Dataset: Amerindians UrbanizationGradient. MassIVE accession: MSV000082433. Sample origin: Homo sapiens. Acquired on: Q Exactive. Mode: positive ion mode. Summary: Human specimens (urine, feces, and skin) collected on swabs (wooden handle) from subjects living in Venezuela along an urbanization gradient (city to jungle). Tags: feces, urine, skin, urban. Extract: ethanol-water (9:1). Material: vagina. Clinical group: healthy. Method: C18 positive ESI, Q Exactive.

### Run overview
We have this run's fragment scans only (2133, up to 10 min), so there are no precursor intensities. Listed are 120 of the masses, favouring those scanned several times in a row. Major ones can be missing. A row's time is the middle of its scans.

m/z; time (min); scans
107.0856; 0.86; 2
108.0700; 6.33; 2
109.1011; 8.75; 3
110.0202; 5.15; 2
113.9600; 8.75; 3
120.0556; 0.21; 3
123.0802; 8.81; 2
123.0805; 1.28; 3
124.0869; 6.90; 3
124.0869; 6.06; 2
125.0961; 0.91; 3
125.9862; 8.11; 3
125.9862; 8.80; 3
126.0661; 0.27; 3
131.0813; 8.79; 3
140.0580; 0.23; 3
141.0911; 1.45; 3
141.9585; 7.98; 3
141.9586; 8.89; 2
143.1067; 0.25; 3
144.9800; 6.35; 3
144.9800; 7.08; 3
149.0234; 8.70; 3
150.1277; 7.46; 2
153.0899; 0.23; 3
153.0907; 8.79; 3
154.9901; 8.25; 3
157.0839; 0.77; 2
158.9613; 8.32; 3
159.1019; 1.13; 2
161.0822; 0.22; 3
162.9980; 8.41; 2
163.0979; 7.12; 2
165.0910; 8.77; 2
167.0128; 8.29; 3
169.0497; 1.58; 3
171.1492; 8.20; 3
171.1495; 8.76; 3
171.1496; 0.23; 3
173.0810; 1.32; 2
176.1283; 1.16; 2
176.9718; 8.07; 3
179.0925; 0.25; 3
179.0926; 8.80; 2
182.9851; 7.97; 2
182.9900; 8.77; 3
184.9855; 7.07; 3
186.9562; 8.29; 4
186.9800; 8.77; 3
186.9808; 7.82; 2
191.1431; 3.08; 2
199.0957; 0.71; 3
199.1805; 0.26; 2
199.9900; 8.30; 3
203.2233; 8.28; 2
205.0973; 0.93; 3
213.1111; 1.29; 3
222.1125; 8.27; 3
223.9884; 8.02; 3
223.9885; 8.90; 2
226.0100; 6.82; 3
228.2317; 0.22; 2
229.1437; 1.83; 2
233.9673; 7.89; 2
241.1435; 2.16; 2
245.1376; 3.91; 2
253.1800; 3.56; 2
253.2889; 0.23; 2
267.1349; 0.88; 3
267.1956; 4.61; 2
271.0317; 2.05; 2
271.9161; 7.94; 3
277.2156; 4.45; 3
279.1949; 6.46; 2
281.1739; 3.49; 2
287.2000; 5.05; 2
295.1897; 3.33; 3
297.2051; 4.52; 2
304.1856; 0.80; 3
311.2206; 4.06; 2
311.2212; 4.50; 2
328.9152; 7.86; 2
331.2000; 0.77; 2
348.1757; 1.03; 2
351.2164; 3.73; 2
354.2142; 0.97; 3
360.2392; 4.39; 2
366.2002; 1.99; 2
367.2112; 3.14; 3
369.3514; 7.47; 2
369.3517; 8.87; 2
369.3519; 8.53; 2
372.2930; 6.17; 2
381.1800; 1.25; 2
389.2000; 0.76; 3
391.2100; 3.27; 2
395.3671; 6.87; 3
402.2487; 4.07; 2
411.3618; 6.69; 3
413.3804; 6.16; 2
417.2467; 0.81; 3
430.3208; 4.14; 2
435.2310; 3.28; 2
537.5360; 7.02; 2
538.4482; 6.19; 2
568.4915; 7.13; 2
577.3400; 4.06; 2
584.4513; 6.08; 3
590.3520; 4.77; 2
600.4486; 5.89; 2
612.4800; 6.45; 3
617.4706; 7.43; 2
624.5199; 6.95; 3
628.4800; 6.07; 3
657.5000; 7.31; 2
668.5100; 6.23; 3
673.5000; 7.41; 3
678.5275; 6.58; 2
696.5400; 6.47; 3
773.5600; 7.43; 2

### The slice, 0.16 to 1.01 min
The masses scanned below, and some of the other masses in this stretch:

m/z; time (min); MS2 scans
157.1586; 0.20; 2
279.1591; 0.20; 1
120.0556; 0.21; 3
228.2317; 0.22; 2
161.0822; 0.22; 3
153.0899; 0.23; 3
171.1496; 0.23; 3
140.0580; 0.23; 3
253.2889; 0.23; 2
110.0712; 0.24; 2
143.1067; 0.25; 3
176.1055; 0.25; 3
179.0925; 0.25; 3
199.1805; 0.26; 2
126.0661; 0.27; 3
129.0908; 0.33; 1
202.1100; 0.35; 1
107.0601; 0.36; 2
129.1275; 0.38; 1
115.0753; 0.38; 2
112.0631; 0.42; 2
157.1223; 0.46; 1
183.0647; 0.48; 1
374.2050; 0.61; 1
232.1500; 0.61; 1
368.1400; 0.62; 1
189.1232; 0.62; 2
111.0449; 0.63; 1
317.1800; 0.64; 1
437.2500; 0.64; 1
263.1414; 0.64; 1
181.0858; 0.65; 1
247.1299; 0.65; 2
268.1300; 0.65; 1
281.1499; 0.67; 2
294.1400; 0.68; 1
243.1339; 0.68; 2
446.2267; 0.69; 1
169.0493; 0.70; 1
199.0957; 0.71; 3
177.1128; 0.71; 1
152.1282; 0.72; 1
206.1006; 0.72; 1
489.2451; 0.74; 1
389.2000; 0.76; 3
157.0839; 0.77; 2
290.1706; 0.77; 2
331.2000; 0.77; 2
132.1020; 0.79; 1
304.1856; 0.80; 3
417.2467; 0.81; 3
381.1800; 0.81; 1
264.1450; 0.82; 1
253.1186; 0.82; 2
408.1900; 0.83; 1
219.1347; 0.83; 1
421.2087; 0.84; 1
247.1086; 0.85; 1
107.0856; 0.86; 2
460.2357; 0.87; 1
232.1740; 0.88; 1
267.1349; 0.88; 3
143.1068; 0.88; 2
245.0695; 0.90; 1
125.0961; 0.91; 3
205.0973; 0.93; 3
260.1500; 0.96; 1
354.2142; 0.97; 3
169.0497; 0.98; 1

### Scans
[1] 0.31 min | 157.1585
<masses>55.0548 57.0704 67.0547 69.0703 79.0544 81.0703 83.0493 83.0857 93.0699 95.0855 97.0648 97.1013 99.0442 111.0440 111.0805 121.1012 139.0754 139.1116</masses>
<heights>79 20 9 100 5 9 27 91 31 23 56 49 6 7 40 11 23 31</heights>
C10H21O+; most likely C10H20O as [M+H]+. No structure assigned.
Peak formulas, by exact mass: m/z 97.1013 C7H13+ (C3H8O lost); m/z 95.0855 C7H11+; m/z 83.0857 C6H11+ (C4H10O lost); m/z 81.0703 C6H9+; m/z 69.0703 C5H9+ (C5H12O lost); m/z 67.0547 C5H7+; m/z 57.0704 C4H9+; m/z 55.0548 C4H7+

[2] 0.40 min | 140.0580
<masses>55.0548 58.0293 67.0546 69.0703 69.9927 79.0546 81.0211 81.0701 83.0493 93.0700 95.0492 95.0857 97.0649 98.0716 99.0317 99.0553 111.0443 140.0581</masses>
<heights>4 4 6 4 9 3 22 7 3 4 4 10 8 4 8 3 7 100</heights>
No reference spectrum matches. No formula scored well. Low-mass fragments fit 111.0443 C6H7O2+, 99.0553 C4H7N2O+, 67.0546 C5H7+.

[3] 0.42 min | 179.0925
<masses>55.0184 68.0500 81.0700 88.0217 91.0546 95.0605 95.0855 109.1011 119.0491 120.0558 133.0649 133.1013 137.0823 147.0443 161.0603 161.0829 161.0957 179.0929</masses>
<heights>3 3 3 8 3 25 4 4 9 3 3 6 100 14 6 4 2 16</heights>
C8H11N4O+; most likely C8H10N4O as [M+H]+. No structure assigned. This scan alone may not settle the call.
Peak formulas, by exact mass: m/z 179.0929 precursor; m/z 137.0823 C6H9N4+ (C2H2O lost); m/z 95.0605 C5H7N2+ (C3H4N2O lost)

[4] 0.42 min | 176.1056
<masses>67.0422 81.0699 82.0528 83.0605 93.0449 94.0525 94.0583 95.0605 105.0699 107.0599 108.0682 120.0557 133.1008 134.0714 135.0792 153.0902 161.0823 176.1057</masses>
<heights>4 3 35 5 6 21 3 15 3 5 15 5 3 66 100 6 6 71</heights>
Best ion formula, uncertain: C9H15NNaO+. This ion alone may not settle the call.

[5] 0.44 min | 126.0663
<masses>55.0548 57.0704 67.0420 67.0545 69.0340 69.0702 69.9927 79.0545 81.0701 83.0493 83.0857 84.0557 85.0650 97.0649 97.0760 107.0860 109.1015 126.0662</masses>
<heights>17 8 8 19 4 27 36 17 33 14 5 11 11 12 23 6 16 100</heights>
Composition C5H8N3O+; not identified further. This scan alone may not settle the call.

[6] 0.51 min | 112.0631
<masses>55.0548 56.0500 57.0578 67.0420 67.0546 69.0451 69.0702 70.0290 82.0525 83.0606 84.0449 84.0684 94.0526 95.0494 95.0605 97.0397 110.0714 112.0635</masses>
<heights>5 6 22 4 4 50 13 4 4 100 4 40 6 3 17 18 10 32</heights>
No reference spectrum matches. No formula scored well. Mass differences fit CO to 84.0684. Low-mass fragments fit 97.0397 C4H5N2O+, 95.0605 C5H7N2+, 83.0606 C4H7N2+, 69.0451 C3H5N2+, 56.0500 C3H6N+, 55.0548 C4H7+.

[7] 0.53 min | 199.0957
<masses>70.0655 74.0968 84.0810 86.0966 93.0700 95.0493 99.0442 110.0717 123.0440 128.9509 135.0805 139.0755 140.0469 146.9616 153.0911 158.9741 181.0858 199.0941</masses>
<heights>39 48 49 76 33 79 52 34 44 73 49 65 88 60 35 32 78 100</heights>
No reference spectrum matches. No formula scored well. Mass differences fit H2O to 181.0858, CH2O2 to 153.0911, C2H4O2 to 139.0755, CH2O2 + H2O to 135.0805. Low-mass fragments fit 93.0700 C7H9+, 70.0655 C4H8N+. Often a marker: 70.0655 (proline immonium); isomers are possible.

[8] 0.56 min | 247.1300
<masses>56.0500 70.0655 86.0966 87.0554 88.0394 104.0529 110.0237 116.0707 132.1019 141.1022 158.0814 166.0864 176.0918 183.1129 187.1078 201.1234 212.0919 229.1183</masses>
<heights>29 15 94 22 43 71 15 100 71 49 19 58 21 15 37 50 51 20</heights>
Tentatively Asp-Ile, CCC(C)C(NC(=O)C(N)CC(=O)O)C(=O)O or a related isomer (C10H18N2O5, [M+H]+). Class: Carboxylic acids and derivatives.
Peak formulas, by exact mass: m/z 229.1183 C10H17N2O4+ (H2O lost); m/z 212.0919 C10H14NO4+ (H2O + NH3 lost); m/z 201.1234 C9H17N2O3+ (CH2O2 lost); m/z 187.1078 C8H15N2O3+ (C2H4O2 lost); m/z 183.1129 C9H15N2O2+ (CH2O2 + H2O lost); m/z 176.0918 C7H14NO4+ (C3H5NO lost); m/z 166.0864 C9H12NO2+; m/z 158.0814 C7H12NO3+ (C3H7NO2 lost); m/z 141.1022 C7H13N2O+; m/z 132.1019 C6H14NO2+; m/z 116.0707 C5H10NO2+; m/z 110.0237 C5H4NO2+; m/z 88.0394 C3H6NO2+; m/z 87.0554 C3H7N2O+; m/z 86.0966 C5H12N+; m/z 70.0655 C4H8N+; m/z 56.0500 C3H6N+

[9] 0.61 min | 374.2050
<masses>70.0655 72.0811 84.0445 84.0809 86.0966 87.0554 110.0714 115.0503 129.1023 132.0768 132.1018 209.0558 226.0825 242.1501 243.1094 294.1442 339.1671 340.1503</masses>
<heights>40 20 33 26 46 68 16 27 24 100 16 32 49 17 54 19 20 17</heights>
Tentatively Asn-Gln-Ile, CCC(C)C(NC(=O)C(CCC(N)=O)NC(=O)C(N)CC(N)=O)C(=O)O or a related isomer (C15H27N5O6, [M+H]+). Class: Polypeptides.
Possible structures for C15H27N5O6 [M+H]+ (probability): Asn-Gln-Ile, CCC(C)C(NC(=O)C(CCC(N)=O)NC(=O)C(N)CC(N)=O)C(=O)O (0.20); Asn-Gln-Leu, CC(C)CC(NC(=O)C(CCC(N)=O)NC(=O)C(N)CC(N)=O)C(=O)O (0.11); other (0.69)
Peak formulas, by exact mass: m/z 339.1671 C15H23N4O5+ (H2O + NH3 lost); m/z 294.1442 C14H20N3O4+; m/z 243.1094 C9H15N4O4+; m/z 242.1501 C11H20N3O3+; m/z 226.0825 C9H12N3O4+; m/z 132.1018 C6H14NO2+; m/z 132.0768 C4H10N3O2+; m/z 129.1023 C6H13N2O+; m/z 115.0503 C4H7N2O2+; m/z 110.0714 C5H8N3+; m/z 87.0554 C3H7N2O+; m/z 86.0966 C5H12N+; m/z 84.0809 C5H10N+; m/z 84.0445 C4H6NO+; m/z 72.0811 C4H10N+; m/z 70.0655 C4H8N+

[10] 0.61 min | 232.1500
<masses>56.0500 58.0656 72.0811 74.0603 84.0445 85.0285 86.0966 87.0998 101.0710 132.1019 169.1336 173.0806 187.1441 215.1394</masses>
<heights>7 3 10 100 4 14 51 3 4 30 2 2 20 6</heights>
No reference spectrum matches. No formula scored well. Low-mass fragments fit 74.0603 C3H8NO+, 72.0811 C4H10N+, 56.0500 C3H6N+.

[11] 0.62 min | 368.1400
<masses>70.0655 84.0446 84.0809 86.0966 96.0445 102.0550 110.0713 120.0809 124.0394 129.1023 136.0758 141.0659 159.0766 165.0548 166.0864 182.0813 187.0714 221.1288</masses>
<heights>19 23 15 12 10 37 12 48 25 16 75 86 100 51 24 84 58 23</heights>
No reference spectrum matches. No formula scored well. Low-mass fragments fit 159.0766 C6H11N2O3+, 141.0659 C6H9N2O2+, 120.0809 C8H10N+, 102.0550 C4H8NO2+, 86.0966 C5H12N+, 84.0809 C5H10N+, 84.0446 C4H6NO+, 70.0655 C4H8N+. Often a marker: 120.0809 (phenylalanine immonium), 84.0446 (glutamate or glutamine fragment), 70.0655 (proline immonium); isomers are possible.

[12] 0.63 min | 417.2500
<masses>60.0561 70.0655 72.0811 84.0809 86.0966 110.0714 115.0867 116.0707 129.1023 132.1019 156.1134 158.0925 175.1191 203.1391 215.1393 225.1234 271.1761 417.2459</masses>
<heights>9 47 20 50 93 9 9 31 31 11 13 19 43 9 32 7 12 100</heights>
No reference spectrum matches. Ranked ion formulas (unconfirmed): C22H33N4O4+, score 0.16. Low-mass fragments fit 158.0925 C6H12N3O2+, 116.0707 C5H10NO2+, 115.0867 C5H11N2O+, 86.0966 C5H12N+, 84.0809 C5H10N+, 72.0811 C4H10N+, 70.0655 C4H8N+. Often a marker: 86.0966 (leucine or isoleucine immonium), 84.0809 (lysine or pipecolate immonium), 70.0655 (proline immonium); isomers are possible.

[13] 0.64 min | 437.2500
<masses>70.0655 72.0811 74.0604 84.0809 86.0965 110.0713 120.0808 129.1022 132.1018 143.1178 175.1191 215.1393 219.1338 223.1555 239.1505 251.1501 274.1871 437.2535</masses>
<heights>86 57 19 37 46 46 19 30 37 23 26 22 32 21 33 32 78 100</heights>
Tentatively Val-Arg-Tyr, CC(C)C(N)C(=O)NC(CCCN=C(N)N)C(=O)NC(Cc1ccc(O)cc1)C(=O)O or a related isomer (C20H32N6O5, [M+H]+).
Possible structures for C20H32N6O5 [M+H]+ (probability): Val-Arg-Tyr, CC(C)C(N)C(=O)NC(CCCN=C(N)N)C(=O)NC(Cc1ccc(O)cc1)C(=O)O (0.38); other (0.62)
Peak formulas, by exact mass: m/z 437.2535 precursor; m/z 274.1871 C11H24N5O3+; m/z 251.1501 C12H19N4O2+; m/z 239.1505 C11H19N4O2+; m/z 219.1338 C9H19N2O4+; m/z 215.1393 C10H19N2O3+; m/z 175.1191 C6H15N4O2+; m/z 143.1178 C7H15N2O+; m/z 132.1018 C6H14NO2+; m/z 129.1022 C6H13N2O+; m/z 120.0808 C8H10N+; m/z 110.0713 C5H8N3+; m/z 86.0965 C5H12N+; m/z 84.0809 C5H10N+; m/z 74.0604 C3H8NO+; m/z 72.0811 C4H10N+; m/z 70.0655 C4H8N+

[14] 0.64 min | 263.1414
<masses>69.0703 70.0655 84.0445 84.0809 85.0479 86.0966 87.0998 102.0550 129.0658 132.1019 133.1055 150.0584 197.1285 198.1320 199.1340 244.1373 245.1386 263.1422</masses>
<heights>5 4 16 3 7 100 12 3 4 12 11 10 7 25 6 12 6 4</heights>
[M+H]+ of C11H22N2O3S; probably Leu-met, CSCCC(NC(=O)C(N)CC(C)C)C(=O)O or a near isomer. Class: Carboxylic acids and derivatives.
Possible structures for C11H22N2O3S [M+H]+ (probability): Leu-met, CSCCC(NC(=O)C(N)CC(C)C)C(=O)O (0.18); H-Ile-Met-OH, CCC(C)C(N)C(=O)NC(CCSC)C(=O)O (0.10); other (0.72)
Peak formulas, by exact mass: m/z 263.1422 precursor; m/z 197.1285 C10H17N2O2+; m/z 150.0584 C5H12NO2S+; m/z 132.1019 C6H14NO2+; m/z 86.0966 C5H12N+; m/z 84.0445 C4H6NO+; m/z 69.0703 C5H9+

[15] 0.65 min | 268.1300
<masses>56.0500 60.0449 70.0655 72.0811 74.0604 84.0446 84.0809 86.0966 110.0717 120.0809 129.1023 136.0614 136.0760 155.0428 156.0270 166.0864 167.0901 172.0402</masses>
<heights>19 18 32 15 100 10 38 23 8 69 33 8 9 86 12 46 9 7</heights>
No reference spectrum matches. No formula scored well. Low-mass fragments fit 136.0760 C8H10NO+, 120.0809 C8H10N+, 86.0966 C5H12N+, 84.0809 C5H10N+, 84.0446 C4H6NO+, 74.0604 C3H8NO+, 72.0811 C4H10N+, 70.0655 C4H8N+, 60.0449 C2H6NO+, 56.0500 C3H6N+. Often a marker: 120.0809 (phenylalanine immonium), 86.0966 (leucine or isoleucine immonium), 84.0809 (lysine or pipecolate immonium); isomers are possible.

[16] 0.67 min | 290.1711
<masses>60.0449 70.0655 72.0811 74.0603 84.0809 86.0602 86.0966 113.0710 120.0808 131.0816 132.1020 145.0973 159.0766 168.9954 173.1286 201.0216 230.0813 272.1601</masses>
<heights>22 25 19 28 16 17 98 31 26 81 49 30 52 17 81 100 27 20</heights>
C12H24N3O5+; most likely C12H23N3O5 as [M+H]+. No structure assigned.
Peak formulas, by exact mass: m/z 272.1601 C12H22N3O4+ (H2O lost); m/z 173.1286 C8H17N2O2+; m/z 159.0766 C6H11N2O3+; m/z 145.0973 C6H13N2O2+; m/z 132.1020 C6H14NO2+; m/z 131.0816 C5H11N2O2+; m/z 120.0808 C8H10N+; m/z 113.0710 C5H9N2O+; m/z 86.0966 C5H12N+; m/z 86.0602 C4H8NO+; m/z 84.0809 C5H10N+; m/z 74.0603 C3H8NO+; m/z 72.0811 C4H10N+; m/z 70.0655 C4H8N+; m/z 60.0449 C2H6NO+

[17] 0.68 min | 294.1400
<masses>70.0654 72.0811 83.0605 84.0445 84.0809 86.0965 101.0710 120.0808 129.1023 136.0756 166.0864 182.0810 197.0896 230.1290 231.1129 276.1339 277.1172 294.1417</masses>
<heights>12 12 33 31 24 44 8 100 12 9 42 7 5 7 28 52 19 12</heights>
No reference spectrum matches. No formula scored well. Low-mass fragments fit 101.0710 C4H9N2O+, 86.0965 C5H12N+, 84.0809 C5H10N+, 84.0445 C4H6NO+, 83.0605 C4H7N2+, 72.0811 C4H10N+, 70.0654 C4H8N+. Often a marker: 86.0965 (leucine or isoleucine immonium), 84.0809 (lysine or pipecolate immonium), 84.0445 (glutamate or glutamine fragment); isomers are possible.

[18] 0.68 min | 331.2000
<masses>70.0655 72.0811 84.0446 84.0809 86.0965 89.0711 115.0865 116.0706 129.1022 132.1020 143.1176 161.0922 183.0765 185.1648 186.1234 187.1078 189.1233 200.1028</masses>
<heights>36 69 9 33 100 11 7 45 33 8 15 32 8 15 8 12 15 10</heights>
C14H27N4O5+; most likely C14H26N4O5 as [M+H]+. No structure assigned.
Peak formulas, by exact mass: m/z 200.1028 C8H14N3O3+; m/z 189.1233 C8H17N2O3+; m/z 187.1078 C8H15N2O3+; m/z 186.1234 C8H16N3O2+; m/z 185.1648 C10H21N2O+; m/z 183.0765 C8H11N2O3+; m/z 161.0922 C6H13N2O3+; m/z 143.1176 C7H15N2O+; m/z 132.1020 C6H14NO2+; m/z 129.1022 C6H13N2O+; m/z 116.0706 C5H10NO2+; m/z 115.0865 C5H11N2O+; m/z 89.0711 C3H9N2O+; m/z 86.0965 C5H12N+; m/z 84.0809 C5H10N+; m/z 84.0446 C4H6NO+; m/z 72.0811 C4H10N+; m/z 70.0655 C4H8N+

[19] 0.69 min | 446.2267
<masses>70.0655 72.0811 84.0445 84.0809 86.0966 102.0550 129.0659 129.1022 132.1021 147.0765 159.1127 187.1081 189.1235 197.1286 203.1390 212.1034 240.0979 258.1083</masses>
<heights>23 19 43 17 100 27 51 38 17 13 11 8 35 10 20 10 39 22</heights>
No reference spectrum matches. No formula scored well. Low-mass fragments fit 147.0765 C5H11N2O3+, 129.0659 C5H9N2O2+, 102.0550 C4H8NO2+, 86.0966 C5H12N+, 84.0809 C5H10N+, 84.0445 C4H6NO+, 72.0811 C4H10N+, 70.0655 C4H8N+. Often a marker: 86.0966 (leucine or isoleucine immonium), 84.0809 (lysine or pipecolate immonium), 84.0445 (glutamate or glutamine fragment); isomers are possible.

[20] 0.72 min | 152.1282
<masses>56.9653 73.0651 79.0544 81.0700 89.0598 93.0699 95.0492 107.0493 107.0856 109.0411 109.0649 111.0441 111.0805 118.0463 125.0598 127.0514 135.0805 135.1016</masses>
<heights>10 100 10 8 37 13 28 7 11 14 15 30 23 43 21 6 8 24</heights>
[M+NH4]+ of C6H14O3; best candidate, uncertain: 2-(2-Ethoxyethoxy)ethanol, CCOCCOCCO. Some main peaks are unassigned, so the spectrum may be mixed.

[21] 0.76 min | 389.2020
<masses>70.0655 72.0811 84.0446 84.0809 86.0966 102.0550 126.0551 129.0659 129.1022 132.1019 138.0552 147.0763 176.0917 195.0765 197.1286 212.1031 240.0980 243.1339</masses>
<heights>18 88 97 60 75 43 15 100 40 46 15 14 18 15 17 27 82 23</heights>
C16H29N4O7+; most likely C16H28N4O7 as [M+H]+. No structure assigned. This scan alone may not settle the call.
Peak formulas, by exact mass: m/z 243.1339 C11H19N2O4+; m/z 240.0980 C10H14N3O4+; m/z 212.1031 C9H14N3O3+; m/z 197.1286 C10H17N2O2+; m/z 195.0765 C9H11N2O3+; m/z 176.0917 C7H14NO4+; m/z 147.0763 C5H11N2O3+; m/z 138.0552 C7H8NO2+; m/z 132.1019 C6H14NO2+; m/z 129.1022 C6H13N2O+; m/z 129.0659 C5H9N2O2+; m/z 126.0551 C6H8NO2+; m/z 102.0550 C4H8NO2+; m/z 86.0966 C5H12N+; m/z 84.0809 C5H10N+; m/z 84.0446 C4H6NO+; m/z 72.0811 C4H10N+; m/z 70.0655 C4H8N+

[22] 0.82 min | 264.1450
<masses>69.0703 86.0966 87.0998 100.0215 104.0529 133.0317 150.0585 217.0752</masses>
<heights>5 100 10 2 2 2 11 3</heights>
Best ion formula, uncertain: C11H22NO6+. This scan alone may not settle the call.
Peak formulas, by exact mass: m/z 86.0966 C5H12N+; m/z 69.0703 C5H9+

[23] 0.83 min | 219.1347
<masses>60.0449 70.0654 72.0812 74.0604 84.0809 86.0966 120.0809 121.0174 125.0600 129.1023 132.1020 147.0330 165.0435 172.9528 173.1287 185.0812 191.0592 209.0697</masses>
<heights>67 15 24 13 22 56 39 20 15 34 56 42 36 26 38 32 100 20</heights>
Composition C9H19N2O4+; not identified further. Class: Carboxylic acids and derivatives.
Peak formulas, by exact mass: m/z 173.1287 C8H17N2O2+ (CH2O2 lost); m/z 132.1020 C6H14NO2+ (C3H5NO2 lost); m/z 129.1023 C6H13N2O+ (C3H6O3 lost); m/z 125.0600 C7H9O2+; m/z 120.0809 C8H10N+; m/z 86.0966 C5H12N+; m/z 84.0809 C5H10N+; m/z 74.0604 C3H8NO+; m/z 72.0812 C4H10N+; m/z 70.0654 C4H8N+; m/z 60.0449 C2H6NO+

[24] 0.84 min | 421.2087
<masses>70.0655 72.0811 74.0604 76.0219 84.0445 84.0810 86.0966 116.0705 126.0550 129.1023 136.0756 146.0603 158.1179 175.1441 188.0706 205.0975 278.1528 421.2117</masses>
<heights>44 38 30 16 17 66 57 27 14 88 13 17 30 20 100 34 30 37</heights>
C17H33N4O6S+; most likely C17H32N4O6S as [M+H]+. No structure assigned. This scan alone may not settle the call.
Peak formulas, by exact mass: m/z 421.2117 precursor; m/z 278.1528 C11H24N3O3S+; m/z 205.0975 C11H13N2O2+; m/z 188.0706 C11H10NO2+; m/z 175.1441 C8H19N2O2+; m/z 158.1179 C8H16NO2+; m/z 146.0603 C9H8NO+; m/z 136.0756 C8H10NO+; m/z 129.1023 C6H13N2O+; m/z 126.0550 C6H8NO2+; m/z 116.0705 C5H10NO2+; m/z 86.0966 C5H12N+; m/z 84.0810 C5H10N+; m/z 84.0445 C4H6NO+; m/z 76.0219 C2H6NS+; m/z 74.0604 C3H8NO+; m/z 72.0811 C4H10N+; m/z 70.0655 C4H8N+

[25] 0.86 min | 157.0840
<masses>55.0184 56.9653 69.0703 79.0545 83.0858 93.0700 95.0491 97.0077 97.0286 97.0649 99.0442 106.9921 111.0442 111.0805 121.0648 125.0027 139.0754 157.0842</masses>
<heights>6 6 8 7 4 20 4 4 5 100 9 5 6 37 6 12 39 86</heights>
Appears at about the same time as scan 20, and the two masses fit one molecule, C6H14O3, as [M+NH4]+ there and [M+Na]+ here. So this ion is probably C6H14NaO3+.

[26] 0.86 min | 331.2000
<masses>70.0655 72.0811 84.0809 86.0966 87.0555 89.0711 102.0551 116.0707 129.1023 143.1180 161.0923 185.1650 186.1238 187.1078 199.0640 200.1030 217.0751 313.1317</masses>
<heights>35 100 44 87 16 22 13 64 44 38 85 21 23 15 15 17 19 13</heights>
C14H27N4O5+; most likely C14H26N4O5 as [M+H]+. No structure assigned.
Peak formulas, by exact mass: m/z 200.1030 C8H14N3O3+; m/z 187.1078 C8H15N2O3+; m/z 186.1238 C8H16N3O2+; m/z 185.1650 C10H21N2O+; m/z 161.0923 C6H13N2O3+; m/z 143.1180 C7H15N2O+; m/z 129.1023 C6H13N2O+; m/z 116.0707 C5H10NO2+; m/z 102.0551 C4H8NO2+; m/z 89.0711 C3H9N2O+; m/z 87.0555 C3H7N2O+; m/z 86.0966 C5H12N+; m/z 84.0809 C5H10N+; m/z 72.0811 C4H10N+; m/z 70.0655 C4H8N+

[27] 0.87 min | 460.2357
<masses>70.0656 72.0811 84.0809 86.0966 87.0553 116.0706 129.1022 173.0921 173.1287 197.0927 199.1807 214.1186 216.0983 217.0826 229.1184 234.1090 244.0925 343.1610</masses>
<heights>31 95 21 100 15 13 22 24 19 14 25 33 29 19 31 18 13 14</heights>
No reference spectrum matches. No formula scored well. Low-mass fragments fit 173.0921 C7H13N2O3+, 116.0706 C5H10NO2+, 87.0553 C3H7N2O+, 86.0966 C5H12N+, 84.0809 C5H10N+, 72.0811 C4H10N+, 70.0656 C4H8N+. Often a marker: 86.0966 (leucine or isoleucine immonium), 84.0809 (lysine or pipecolate immonium), 70.0656 (proline immonium); isomers are possible.

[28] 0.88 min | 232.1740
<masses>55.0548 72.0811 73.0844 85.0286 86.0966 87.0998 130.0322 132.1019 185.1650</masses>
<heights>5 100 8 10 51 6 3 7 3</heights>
Tentatively ValylIsoleucine, CCC(C)C(NC(=O)C(N)C(C)C)C(=O)O or a related isomer (C11H22N2O3, [M+H]+). The selected precursor is its M+1 isotope peak.

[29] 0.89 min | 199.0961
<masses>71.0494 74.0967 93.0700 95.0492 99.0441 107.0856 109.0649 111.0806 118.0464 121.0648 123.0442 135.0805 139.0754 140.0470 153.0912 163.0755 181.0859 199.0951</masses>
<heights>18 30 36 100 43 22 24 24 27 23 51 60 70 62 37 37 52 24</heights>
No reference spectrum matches. No formula scored well. Mass differences fit H2O to 181.0859, 2 H2O to 163.0755, C2H4O2 to 139.0754, CH2O2 + H2O to 135.0805. Low-mass fragments fit 107.0856 C8H11+, 93.0700 C7H9+, 71.0494 C4H7O+.

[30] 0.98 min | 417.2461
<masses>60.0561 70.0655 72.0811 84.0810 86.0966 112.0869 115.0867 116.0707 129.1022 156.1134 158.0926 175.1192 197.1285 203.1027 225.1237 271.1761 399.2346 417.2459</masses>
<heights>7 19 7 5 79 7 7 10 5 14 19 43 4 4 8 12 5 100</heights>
C17H33N6O6+; most likely C17H32N6O6 as [M+H]+. No structure assigned. Class: Polypeptides.
Peak formulas, by exact mass: m/z 417.2459 precursor; m/z 399.2346 C17H31N6O5+ (H2O lost); m/z 271.1761 C12H23N4O3+; m/z 225.1237 C11H17N2O3+; m/z 203.1027 C8H15N2O4+; m/z 197.1285 C10H17N2O2+; m/z 175.1192 C6H15N4O2+; m/z 158.0926 C6H12N3O2+; m/z 156.1134 C7H14N3O+; m/z 129.1022 C6H13N2O+; m/z 116.0707 C5H10NO2+; m/z 115.0867 C5H11N2O+; m/z 112.0869 C5H10N3+; m/z 86.0966 C5H12N+; m/z 84.0810 C5H10N+; m/z 72.0811 C4H10N+; m/z 70.0655 C4H8N+

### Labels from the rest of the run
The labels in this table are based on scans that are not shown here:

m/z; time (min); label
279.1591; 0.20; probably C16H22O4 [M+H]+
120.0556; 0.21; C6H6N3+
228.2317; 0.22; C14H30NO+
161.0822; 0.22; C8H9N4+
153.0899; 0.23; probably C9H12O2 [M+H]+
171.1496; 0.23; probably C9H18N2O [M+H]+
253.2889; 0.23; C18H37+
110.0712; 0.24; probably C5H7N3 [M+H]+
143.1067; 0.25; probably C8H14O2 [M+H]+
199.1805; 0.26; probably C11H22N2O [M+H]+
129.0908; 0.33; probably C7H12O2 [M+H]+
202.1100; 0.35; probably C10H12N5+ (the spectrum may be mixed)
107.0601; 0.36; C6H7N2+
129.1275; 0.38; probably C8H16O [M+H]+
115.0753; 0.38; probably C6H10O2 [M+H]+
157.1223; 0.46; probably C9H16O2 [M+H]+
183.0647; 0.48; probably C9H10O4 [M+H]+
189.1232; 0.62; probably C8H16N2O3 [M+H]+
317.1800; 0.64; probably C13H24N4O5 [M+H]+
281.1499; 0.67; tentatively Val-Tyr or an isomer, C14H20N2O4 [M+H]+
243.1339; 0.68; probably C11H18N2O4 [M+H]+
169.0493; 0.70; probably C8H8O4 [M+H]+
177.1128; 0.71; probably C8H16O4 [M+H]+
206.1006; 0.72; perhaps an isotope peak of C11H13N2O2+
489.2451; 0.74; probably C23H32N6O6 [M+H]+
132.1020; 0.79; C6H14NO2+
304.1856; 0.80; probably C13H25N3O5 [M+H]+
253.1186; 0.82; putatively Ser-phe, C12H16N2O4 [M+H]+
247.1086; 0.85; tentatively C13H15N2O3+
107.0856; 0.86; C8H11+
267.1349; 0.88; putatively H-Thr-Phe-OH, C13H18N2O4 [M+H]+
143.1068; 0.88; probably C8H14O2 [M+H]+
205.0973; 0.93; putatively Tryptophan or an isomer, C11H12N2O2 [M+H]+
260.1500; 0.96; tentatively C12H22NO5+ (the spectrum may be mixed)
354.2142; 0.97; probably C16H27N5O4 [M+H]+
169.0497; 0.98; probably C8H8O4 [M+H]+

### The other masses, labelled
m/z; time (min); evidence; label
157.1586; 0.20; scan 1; probably C10H20O [M+H]+
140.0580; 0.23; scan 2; no label
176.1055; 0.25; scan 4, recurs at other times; tentatively C9H15NNaO+ (perhaps background, or a peak's tail)
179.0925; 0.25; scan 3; probably C8H10N4O [M+H]+
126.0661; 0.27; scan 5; probably C5H8N3O+
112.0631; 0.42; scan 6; no label
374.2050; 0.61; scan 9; tentatively Asn-Gln-Ile or an isomer, C15H27N5O6 [M+H]+
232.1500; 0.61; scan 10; no label
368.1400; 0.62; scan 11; no label
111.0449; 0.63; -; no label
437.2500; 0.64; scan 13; tentatively Val-Arg-Tyr or an isomer, C20H32N6O5 [M+H]+
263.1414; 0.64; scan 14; likely Leu-met or an isomer, C11H22N2O3S [M+H]+
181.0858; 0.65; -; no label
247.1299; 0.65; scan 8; tentatively Asp-Ile or an isomer, C10H18N2O5 [M+H]+
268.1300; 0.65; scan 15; no label
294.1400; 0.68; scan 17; no label
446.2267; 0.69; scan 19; no label
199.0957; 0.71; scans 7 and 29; no label
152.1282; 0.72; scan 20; tentatively 2-(2-Ethoxyethoxy)ethanol, C6H14O3 [M+NH4]+ (the spectrum may be mixed), usually a lab contaminant
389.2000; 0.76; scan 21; probably C16H28N4O7 [M+H]+
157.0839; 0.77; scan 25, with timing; probably [M+Na]+ of the molecule that gives 152.1282 (tentatively 2-(2-Ethoxyethoxy)ethanol), usually a lab contaminant
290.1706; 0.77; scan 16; probably C12H23N3O5 [M+H]+
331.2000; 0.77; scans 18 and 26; probably C14H26N4O5 [M+H]+
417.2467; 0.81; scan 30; probably C17H32N6O6 [M+H]+
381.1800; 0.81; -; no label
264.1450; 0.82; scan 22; tentatively C11H22NO6+
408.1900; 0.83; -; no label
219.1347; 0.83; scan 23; C9H19N2O4+
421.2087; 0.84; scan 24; probably C17H32N4O6S [M+H]+
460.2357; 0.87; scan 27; no label
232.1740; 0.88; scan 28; perhaps an isotope peak of C11H23N2O3+
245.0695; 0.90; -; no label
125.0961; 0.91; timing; probably [M+H-H2O]+ of the molecule that gives 143.1068 (C8H14O2)

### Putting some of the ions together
- At 0.72 min, 2 masses probably come from one molecule, tentatively 2-(2-Ethoxyethoxy)ethanol (C6H14O3), usually a lab contaminant: 152.1282 [M+NH4]+ and 157.0839 [M+Na]+.
- At 0.88 min, 2 masses probably come from one molecule, C8H14O2: 143.1068 [M+H]+ and 125.0961 [M+H-H2O]+.